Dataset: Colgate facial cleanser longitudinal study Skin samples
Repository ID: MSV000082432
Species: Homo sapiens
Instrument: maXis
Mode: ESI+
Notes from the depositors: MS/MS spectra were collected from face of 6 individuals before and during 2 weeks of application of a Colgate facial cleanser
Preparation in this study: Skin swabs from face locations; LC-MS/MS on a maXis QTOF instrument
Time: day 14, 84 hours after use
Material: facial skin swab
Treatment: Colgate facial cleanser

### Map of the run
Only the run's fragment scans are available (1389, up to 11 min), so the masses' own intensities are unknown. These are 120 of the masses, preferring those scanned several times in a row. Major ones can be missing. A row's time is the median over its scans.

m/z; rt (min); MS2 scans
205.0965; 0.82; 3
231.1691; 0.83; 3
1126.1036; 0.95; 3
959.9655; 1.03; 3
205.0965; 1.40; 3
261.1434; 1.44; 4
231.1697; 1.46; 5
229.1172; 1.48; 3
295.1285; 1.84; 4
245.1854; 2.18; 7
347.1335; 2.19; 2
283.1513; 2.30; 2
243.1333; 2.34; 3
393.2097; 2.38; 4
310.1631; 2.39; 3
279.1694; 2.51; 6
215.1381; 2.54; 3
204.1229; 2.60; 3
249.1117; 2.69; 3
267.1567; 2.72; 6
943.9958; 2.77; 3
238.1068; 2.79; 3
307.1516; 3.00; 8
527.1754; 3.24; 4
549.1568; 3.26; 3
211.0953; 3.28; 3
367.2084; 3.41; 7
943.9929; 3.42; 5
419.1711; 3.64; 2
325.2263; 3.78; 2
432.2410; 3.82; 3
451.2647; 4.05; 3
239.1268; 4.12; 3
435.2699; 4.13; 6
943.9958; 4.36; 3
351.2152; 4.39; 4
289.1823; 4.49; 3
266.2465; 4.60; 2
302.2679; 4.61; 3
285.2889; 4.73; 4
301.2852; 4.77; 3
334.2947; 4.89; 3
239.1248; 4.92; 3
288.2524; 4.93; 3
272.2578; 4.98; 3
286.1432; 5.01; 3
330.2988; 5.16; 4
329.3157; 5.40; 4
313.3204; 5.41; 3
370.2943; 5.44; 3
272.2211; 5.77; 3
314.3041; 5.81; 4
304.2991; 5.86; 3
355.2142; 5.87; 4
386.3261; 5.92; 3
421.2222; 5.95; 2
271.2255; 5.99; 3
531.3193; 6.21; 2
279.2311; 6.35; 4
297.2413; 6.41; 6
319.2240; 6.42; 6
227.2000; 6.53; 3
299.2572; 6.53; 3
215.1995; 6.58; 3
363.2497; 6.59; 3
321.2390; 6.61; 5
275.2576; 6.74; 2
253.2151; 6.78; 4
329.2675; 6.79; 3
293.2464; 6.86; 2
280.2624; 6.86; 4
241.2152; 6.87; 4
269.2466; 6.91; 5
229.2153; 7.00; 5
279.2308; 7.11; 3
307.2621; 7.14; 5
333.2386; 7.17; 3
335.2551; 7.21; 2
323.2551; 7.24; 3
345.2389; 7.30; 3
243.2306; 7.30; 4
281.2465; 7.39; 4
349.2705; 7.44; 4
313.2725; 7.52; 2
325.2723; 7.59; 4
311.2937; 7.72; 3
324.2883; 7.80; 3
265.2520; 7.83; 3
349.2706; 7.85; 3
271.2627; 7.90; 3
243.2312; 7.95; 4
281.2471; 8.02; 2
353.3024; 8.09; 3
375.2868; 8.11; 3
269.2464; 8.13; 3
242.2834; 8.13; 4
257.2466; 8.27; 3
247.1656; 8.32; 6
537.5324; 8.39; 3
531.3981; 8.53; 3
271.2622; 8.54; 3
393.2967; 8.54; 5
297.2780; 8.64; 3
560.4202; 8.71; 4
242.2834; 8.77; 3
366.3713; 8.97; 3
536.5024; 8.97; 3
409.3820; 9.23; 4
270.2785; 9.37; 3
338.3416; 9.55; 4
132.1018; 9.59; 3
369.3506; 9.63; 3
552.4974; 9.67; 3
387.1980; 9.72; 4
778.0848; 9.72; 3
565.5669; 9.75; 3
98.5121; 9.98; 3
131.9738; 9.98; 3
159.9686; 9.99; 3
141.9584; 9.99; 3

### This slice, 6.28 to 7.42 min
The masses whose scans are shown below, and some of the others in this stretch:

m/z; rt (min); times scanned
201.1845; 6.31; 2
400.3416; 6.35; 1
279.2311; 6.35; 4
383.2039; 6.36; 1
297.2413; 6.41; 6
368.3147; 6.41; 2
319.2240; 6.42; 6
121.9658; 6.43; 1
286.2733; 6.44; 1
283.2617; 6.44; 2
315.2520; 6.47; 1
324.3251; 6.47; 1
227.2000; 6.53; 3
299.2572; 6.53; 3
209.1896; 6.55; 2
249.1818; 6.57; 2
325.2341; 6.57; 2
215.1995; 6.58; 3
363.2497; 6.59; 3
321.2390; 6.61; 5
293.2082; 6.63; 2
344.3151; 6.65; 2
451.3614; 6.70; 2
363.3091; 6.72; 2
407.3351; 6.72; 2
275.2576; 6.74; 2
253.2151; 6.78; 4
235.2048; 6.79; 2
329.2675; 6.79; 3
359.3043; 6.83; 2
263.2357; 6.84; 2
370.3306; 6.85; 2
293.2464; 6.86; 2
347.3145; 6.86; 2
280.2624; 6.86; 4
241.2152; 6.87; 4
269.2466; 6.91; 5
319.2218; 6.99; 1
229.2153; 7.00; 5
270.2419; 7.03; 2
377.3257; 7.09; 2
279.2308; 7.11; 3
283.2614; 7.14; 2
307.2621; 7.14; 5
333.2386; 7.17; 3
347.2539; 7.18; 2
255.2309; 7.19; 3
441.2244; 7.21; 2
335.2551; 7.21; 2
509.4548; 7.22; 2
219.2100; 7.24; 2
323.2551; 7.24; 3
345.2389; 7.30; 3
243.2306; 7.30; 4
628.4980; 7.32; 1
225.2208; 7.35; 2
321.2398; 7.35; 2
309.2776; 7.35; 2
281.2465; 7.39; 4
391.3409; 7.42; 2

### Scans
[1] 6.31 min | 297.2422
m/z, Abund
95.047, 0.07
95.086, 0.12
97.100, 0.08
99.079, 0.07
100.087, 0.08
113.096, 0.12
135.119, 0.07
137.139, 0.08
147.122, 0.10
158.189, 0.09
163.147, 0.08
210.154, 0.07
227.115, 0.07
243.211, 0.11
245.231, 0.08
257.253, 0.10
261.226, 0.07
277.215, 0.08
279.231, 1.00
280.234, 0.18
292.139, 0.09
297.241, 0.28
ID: The ion is C18H33O3+.
Fragment ions:
m/z 95.086 C7H11+
m/z 97.100 C7H13+
m/z 99.079 C6H11O+
m/z 113.096 C7H13O+
m/z 163.147 C12H19+
m/z 243.211 C18H27+
m/z 279.231 C18H31O2+
m/z 297.241 precursor

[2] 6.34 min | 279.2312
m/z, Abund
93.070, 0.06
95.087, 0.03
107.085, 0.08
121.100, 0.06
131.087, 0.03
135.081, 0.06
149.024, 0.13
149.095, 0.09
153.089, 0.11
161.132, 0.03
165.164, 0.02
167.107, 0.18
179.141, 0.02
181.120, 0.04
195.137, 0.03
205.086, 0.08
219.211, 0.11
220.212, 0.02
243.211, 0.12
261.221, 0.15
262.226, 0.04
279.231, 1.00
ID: The ion is C18H31O2+. Likely class: Fatty Acyls.
Fragment ions:
m/z 93.070 C7H9+
m/z 107.085 C8H11+
m/z 121.100 C9H13+
m/z 135.081 C9H11O+
m/z 149.095 C10H13O+
m/z 153.089 C9H13O2+
m/z 161.132 C12H17+
m/z 165.164 C12H21+
m/z 167.107 C10H15O2+
m/z 195.137 C12H19O2+
m/z 219.211 C16H27+
m/z 243.211 C18H27+
m/z 261.221 C18H29O+
m/z 279.231 precursor

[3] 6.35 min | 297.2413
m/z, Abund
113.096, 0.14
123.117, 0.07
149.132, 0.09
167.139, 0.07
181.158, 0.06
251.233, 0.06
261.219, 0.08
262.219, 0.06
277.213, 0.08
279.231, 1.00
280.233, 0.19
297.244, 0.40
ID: Ion C18H33O3+, likely [M+H]+ of C18H32O3; structure open.
Fragment ions:
m/z 113.096 C7H13O+
m/z 123.117 C9H15+
m/z 149.132 C11H17+
m/z 181.158 C12H21O+
m/z 261.219 C18H29O+
m/z 279.231 C18H31O2+
m/z 297.244 precursor

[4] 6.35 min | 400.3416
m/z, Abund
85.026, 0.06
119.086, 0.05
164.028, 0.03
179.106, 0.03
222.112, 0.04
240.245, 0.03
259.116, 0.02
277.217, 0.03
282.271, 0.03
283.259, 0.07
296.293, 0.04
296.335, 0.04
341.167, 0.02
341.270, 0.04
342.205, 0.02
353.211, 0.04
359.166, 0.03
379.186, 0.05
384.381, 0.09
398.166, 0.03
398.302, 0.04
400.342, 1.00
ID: Ion formula probably C23H46NO4+.

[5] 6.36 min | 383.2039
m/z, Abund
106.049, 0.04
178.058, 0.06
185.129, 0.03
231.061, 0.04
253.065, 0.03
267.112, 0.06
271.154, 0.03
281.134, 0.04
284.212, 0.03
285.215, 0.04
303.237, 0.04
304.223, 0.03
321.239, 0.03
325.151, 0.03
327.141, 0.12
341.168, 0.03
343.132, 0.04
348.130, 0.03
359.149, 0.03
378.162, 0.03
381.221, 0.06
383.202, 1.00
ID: Ion formula probably C18H32NaO7+. A better scan would help confirm this.

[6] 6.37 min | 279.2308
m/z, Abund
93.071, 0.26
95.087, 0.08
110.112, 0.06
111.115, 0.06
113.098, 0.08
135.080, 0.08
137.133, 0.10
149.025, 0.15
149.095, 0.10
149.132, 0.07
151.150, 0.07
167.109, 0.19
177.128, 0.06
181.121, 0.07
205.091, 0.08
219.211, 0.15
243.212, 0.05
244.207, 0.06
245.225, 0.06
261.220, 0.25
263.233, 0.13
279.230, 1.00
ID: The ion is C18H31O2+.

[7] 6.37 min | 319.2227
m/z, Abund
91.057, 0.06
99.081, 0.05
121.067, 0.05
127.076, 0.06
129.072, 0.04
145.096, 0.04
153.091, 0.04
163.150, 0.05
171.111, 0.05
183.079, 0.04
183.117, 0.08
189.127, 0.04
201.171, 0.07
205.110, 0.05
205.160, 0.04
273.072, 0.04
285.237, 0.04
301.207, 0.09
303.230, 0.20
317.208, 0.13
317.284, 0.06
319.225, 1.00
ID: Comes out with scan 3, and together they fit one molecule, C18H32O3, as [M+H]+ there and [M+Na]+ here. That would make the ion C18H32NaO3+.

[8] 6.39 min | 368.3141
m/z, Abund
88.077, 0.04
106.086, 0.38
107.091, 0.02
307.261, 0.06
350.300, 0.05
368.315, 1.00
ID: A weak lead: FA 18:2 amide of diethanolamine, C22H41NO3, [M+H]+.
Fragment ions:
m/z 106.086 C4H12NO2+
m/z 307.261 C20H35O2+
m/z 368.315 precursor

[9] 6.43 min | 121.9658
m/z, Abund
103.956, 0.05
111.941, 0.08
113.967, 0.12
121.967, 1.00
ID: Reads as inorganic or metal-containing ion. A better scan would help confirm this.

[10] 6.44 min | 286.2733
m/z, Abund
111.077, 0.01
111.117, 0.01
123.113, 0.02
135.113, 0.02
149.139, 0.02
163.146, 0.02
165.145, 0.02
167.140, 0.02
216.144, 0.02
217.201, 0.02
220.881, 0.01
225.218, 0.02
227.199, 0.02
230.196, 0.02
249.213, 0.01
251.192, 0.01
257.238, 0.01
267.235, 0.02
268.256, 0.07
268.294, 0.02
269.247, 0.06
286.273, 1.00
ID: Ion formula probably C17H36NO2+.

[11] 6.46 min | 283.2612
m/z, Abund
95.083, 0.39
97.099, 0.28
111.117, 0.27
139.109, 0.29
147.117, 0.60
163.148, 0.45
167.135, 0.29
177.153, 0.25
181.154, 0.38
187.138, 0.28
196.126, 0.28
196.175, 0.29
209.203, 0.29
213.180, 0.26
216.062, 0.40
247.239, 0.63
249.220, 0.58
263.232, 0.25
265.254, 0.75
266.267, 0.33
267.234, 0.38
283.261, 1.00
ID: Ion formula probably C18H35O2+. Much of the strong signal is not assigned to this ion.

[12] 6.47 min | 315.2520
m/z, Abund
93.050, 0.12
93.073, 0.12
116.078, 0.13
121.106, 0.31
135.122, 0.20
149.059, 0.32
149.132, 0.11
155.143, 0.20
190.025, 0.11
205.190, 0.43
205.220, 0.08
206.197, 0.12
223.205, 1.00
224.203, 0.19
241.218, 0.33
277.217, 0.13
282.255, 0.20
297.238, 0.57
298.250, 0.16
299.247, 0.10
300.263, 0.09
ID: The ion is C18H35O4+. A better scan would help confirm this.

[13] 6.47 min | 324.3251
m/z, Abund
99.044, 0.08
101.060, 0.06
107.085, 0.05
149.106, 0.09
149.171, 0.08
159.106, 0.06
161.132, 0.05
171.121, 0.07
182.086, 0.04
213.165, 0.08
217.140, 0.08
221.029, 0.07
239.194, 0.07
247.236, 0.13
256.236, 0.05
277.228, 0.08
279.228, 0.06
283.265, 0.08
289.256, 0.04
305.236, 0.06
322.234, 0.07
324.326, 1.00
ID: Ion formula probably C21H42NO+. A better scan would help confirm this.

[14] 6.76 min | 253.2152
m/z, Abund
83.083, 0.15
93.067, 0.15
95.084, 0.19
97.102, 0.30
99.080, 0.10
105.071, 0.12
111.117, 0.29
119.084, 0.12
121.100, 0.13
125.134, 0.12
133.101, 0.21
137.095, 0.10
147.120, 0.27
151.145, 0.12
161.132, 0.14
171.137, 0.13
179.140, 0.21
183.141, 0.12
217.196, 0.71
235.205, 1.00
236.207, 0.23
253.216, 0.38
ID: The ion is C16H29O2+.
Fragment ions:
m/z 97.102 C7H13+
m/z 99.080 C6H11O+
m/z 105.071 C8H9+
m/z 111.117 C8H15+
m/z 121.100 C9H13+
m/z 133.101 C10H13+
m/z 137.095 C9H13O+
m/z 171.137 C10H19O2+
m/z 217.196 C16H25+
m/z 235.205 C16H27O+
m/z 253.216 precursor

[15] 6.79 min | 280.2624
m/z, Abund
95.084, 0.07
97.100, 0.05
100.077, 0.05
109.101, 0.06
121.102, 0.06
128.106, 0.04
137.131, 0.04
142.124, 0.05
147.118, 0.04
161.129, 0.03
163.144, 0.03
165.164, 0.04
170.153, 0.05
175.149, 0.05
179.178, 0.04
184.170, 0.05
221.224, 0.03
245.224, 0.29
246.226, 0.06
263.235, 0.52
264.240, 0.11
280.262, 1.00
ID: The ion is C18H34NO+.
Fragment ions:
m/z 97.100 C7H13+
m/z 109.101 C8H13+
m/z 121.102 C9H13+
m/z 128.106 C7H14NO+
m/z 137.131 C10H17+
m/z 147.118 C11H15+
m/z 165.164 C12H21+
m/z 170.153 C10H20NO+
m/z 179.178 C13H23+
m/z 184.170 C11H22NO+
m/z 221.224 C16H29+
m/z 245.224 C18H29+
m/z 263.235 C18H31O+
m/z 280.262 precursor

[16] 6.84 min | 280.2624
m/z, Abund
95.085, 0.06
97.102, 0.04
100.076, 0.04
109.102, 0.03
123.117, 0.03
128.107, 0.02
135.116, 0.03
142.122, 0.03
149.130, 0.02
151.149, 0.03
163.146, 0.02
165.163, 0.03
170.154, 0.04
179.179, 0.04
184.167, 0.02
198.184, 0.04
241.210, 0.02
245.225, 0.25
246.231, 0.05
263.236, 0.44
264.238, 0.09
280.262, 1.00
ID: The ion is C18H34NO+.
Fragment ions:
m/z 95.085 C7H11+
m/z 97.102 C7H13+
m/z 100.076 C5H10NO+
m/z 123.117 C9H15+
m/z 128.107 C7H14NO+
m/z 135.116 C10H15+
m/z 142.122 C8H16NO+
m/z 151.149 C11H19+
m/z 163.146 C12H19+
m/z 165.163 C12H21+
m/z 170.154 C10H20NO+
m/z 179.179 C13H23+
m/z 198.184 C12H24NO+
m/z 245.225 C18H29+
m/z 263.236 C18H31O+
m/z 280.262 precursor

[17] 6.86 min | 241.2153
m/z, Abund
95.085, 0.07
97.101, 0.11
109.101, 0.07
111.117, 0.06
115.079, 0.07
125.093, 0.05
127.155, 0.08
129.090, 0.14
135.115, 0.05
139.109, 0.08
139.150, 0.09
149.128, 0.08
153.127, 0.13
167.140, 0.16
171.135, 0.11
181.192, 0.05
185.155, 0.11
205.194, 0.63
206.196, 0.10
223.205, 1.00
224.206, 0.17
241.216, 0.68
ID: Ion C15H29O2+, likely [M+H]+ of C15H28O2; structure open.
Fragment ions:
m/z 95.085 C7H11+
m/z 97.101 C7H13+
m/z 109.101 C8H13+
m/z 111.117 C8H15+
m/z 129.090 C7H13O2+
m/z 153.127 C10H17O+
m/z 205.194 C15H25+
m/z 223.205 C15H27O+
m/z 241.216 precursor

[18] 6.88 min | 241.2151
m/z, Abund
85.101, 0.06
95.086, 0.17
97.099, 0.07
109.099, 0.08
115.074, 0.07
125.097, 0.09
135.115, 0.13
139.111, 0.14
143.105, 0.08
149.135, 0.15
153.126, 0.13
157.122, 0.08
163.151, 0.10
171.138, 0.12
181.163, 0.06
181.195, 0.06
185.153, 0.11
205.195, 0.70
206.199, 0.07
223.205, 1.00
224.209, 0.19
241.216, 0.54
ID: Ion C15H29O2+, likely [M+H]+ of C15H28O2; structure open.
Fragment ions:
m/z 85.101 C6H13+
m/z 95.086 C7H11+
m/z 125.097 C8H13O+
m/z 139.111 C9H15O+
m/z 157.122 C9H17O2+
m/z 171.138 C10H19O2+
m/z 181.195 C13H25+
m/z 185.153 C11H21O2+
m/z 205.195 C15H25+
m/z 223.205 C15H27O+
m/z 241.216 precursor

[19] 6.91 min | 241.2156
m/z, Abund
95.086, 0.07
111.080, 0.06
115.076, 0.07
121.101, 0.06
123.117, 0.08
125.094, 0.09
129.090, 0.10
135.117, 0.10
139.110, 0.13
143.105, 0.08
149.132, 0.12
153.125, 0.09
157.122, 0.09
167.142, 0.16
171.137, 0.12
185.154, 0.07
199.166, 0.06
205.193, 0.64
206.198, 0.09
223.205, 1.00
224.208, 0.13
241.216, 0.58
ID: Ion C15H29O2+, likely [M+H]+ of C15H28O2; structure open.
Fragment ions:
m/z 95.086 C7H11+
m/z 111.080 C7H11O+
m/z 115.076 C6H11O2+
m/z 121.101 C9H13+
m/z 123.117 C9H15+
m/z 129.090 C7H13O2+
m/z 139.110 C9H15O+
m/z 157.122 C9H17O2+
m/z 167.142 C11H19O+
m/z 171.137 C10H19O2+
m/z 185.154 C11H21O2+
m/z 205.193 C15H25+
m/z 223.205 C15H27O+
m/z 241.216 precursor

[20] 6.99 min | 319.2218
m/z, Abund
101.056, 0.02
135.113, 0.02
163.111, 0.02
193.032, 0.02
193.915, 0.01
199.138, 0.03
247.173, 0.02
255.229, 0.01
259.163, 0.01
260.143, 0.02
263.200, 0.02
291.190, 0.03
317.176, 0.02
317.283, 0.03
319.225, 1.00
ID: Ion formula probably C18H32NaO3+. Another ion of the same compound would help confirm this.

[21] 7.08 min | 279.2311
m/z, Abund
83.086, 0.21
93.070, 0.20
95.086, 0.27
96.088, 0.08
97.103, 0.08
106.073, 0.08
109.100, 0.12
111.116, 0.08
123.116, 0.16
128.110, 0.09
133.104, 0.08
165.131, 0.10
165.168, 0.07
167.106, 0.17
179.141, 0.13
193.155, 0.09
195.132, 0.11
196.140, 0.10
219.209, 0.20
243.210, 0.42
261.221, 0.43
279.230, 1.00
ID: The ion is C18H31O2+.
Fragment ions:
m/z 83.086 C6H11+
m/z 93.070 C7H9+
m/z 95.086 C7H11+
m/z 109.100 C8H13+
m/z 111.116 C8H15+
m/z 123.116 C9H15+
m/z 167.106 C10H15O2+
m/z 219.209 C16H27+
m/z 243.210 C18H27+
m/z 261.221 C18H29O+
m/z 279.230 precursor

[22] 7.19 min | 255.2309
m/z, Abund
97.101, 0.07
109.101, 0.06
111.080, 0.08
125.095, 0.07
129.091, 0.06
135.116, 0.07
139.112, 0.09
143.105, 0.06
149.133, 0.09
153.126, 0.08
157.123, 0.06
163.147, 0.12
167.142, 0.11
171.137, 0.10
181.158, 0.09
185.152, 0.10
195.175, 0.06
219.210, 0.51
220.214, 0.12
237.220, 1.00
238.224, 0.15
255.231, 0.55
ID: The ion is C16H31O2+.
Fragment ions:
m/z 97.101 C7H13+
m/z 109.101 C8H13+
m/z 111.080 C7H11O+
m/z 125.095 C8H13O+
m/z 129.091 C7H13O2+
m/z 135.116 C10H15+
m/z 139.112 C9H15O+
m/z 143.105 C8H15O2+
m/z 153.126 C10H17O+
m/z 157.123 C9H17O2+
m/z 167.142 C11H19O+
m/z 171.137 C10H19O2+
m/z 181.158 C12H21O+
m/z 195.175 C13H23O+
m/z 219.210 C16H27+
m/z 237.220 C16H29O+
m/z 255.231 precursor

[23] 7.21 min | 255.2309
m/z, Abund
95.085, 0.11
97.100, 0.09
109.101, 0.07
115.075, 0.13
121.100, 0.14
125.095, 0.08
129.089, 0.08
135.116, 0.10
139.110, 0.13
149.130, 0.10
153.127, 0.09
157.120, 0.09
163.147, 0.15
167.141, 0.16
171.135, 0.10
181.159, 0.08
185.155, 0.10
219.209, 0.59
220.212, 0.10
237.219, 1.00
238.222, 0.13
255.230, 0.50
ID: The ion is C16H31O2+.
Fragment ions:
m/z 95.085 C7H11+
m/z 97.100 C7H13+
m/z 109.101 C8H13+
m/z 115.075 C6H11O2+
m/z 121.100 C9H13+
m/z 125.095 C8H13O+
m/z 135.116 C10H15+
m/z 139.110 C9H15O+
m/z 153.127 C10H17O+
m/z 181.159 C12H21O+
m/z 185.155 C11H21O2+
m/z 219.209 C16H27+
m/z 237.219 C16H29O+
m/z 255.230 precursor

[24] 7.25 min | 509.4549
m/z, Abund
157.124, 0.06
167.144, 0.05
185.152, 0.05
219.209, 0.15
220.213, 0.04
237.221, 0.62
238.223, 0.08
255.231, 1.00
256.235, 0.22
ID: The ion is C32H61O4+.
Fragment ions:
m/z 185.152 C11H21O2+
m/z 219.209 C16H27+
m/z 237.221 C16H29O+
m/z 255.231 C16H31O2+

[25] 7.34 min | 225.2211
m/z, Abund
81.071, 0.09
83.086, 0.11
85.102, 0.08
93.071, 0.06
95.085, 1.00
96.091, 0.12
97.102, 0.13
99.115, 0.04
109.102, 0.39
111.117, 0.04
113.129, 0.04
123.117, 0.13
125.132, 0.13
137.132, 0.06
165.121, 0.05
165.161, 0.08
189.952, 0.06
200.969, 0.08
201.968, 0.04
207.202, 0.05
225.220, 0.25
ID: The ion is C15H29O+.
Fragment ions:
m/z 81.071 C6H9+
m/z 83.086 C6H11+
m/z 85.102 C6H13+
m/z 95.085 C7H11+
m/z 97.102 C7H13+
m/z 111.117 C8H15+
m/z 123.117 C9H15+
m/z 125.132 C9H17+
m/z 137.132 C10H17+
m/z 225.220 precursor

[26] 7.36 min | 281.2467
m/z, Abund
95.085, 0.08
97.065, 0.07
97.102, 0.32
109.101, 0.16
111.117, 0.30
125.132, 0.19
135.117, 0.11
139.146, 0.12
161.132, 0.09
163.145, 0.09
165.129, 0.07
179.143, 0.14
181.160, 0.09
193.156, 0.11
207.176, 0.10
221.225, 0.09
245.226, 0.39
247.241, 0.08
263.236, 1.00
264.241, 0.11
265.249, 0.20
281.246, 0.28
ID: The ion is C18H33O2+.
Fragment ions:
m/z 95.085 C7H11+
m/z 97.065 C6H9O+
m/z 97.102 C7H13+
m/z 109.101 C8H13+
m/z 111.117 C8H15+
m/z 125.132 C9H17+
m/z 135.117 C10H15+
m/z 179.143 C12H19O+
m/z 181.160 C12H21O+
m/z 221.225 C16H29+
m/z 245.226 C18H29+
m/z 263.236 C18H31O+
m/z 281.246 precursor

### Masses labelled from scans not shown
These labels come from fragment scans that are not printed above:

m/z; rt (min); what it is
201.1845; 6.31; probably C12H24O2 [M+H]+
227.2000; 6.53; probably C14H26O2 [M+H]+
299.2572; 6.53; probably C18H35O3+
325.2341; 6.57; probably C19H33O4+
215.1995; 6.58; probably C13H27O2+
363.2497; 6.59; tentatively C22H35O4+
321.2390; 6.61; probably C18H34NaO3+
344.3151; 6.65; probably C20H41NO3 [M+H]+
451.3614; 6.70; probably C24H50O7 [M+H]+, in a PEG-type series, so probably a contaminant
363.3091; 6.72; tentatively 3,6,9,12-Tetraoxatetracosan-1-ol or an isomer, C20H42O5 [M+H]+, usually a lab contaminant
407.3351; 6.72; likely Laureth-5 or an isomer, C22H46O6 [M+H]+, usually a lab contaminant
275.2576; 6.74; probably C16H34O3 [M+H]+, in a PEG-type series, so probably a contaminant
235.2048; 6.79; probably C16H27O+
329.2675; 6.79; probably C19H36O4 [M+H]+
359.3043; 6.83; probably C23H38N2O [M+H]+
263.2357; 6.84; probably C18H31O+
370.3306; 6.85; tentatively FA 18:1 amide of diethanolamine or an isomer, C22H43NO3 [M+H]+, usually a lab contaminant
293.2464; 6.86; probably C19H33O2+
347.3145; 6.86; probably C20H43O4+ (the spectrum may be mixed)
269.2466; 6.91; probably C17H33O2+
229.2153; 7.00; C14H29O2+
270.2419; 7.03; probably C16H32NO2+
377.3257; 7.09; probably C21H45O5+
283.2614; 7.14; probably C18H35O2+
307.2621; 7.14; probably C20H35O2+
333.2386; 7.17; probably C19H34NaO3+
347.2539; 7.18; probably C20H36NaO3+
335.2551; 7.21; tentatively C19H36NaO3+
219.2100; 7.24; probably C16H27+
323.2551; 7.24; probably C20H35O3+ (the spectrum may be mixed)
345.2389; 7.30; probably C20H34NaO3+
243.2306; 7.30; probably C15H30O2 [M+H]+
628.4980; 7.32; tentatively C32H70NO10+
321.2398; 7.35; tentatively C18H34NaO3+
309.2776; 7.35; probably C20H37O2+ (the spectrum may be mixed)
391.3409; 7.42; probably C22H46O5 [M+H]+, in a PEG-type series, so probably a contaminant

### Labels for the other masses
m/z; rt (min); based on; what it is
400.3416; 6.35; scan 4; tentatively C23H46NO4+
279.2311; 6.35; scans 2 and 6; C18H31O2+
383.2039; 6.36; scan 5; tentatively C18H32NaO7+
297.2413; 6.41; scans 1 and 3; probably C18H32O3 [M+H]+
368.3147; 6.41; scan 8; tentatively FA 18:2 amide of diethanolamine, C22H41NO3 [M+H]+, usually a lab contaminant
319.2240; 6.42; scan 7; tentatively C18H32NaO3+
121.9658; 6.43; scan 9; probably an inorganic or metal-containing ion
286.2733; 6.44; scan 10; tentatively C17H36NO2+
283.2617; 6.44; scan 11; tentatively C18H35O2+ (the spectrum may be mixed)
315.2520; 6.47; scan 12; probably C18H35O4+
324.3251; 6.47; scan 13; tentatively C21H42NO+
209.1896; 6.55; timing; probably [M+H-H2O]+ of the molecule that gives 227.2000 (C14H26O2)
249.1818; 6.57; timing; probably [M+Na]+ of the molecule that gives 227.2000 (C14H26O2)
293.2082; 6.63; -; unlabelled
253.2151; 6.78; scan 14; C16H29O2+
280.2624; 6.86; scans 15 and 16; C18H34NO+
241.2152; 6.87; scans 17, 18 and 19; probably C15H28O2 [M+H]+
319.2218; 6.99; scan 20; tentatively C18H32NaO3+
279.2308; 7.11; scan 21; C18H31O2+
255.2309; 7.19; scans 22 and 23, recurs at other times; C16H31O2+ (perhaps background, or a peak's tail)
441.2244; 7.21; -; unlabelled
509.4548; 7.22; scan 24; C32H61O4+
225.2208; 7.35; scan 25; C15H29O+
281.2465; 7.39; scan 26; C18H33O2+

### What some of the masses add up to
- At 6.53 min, 3 masses probably come from one molecule, C14H26O2: 227.2000 [M+H]+, 249.1818 [M+Na]+ and 209.1896 [M+H-H2O]+.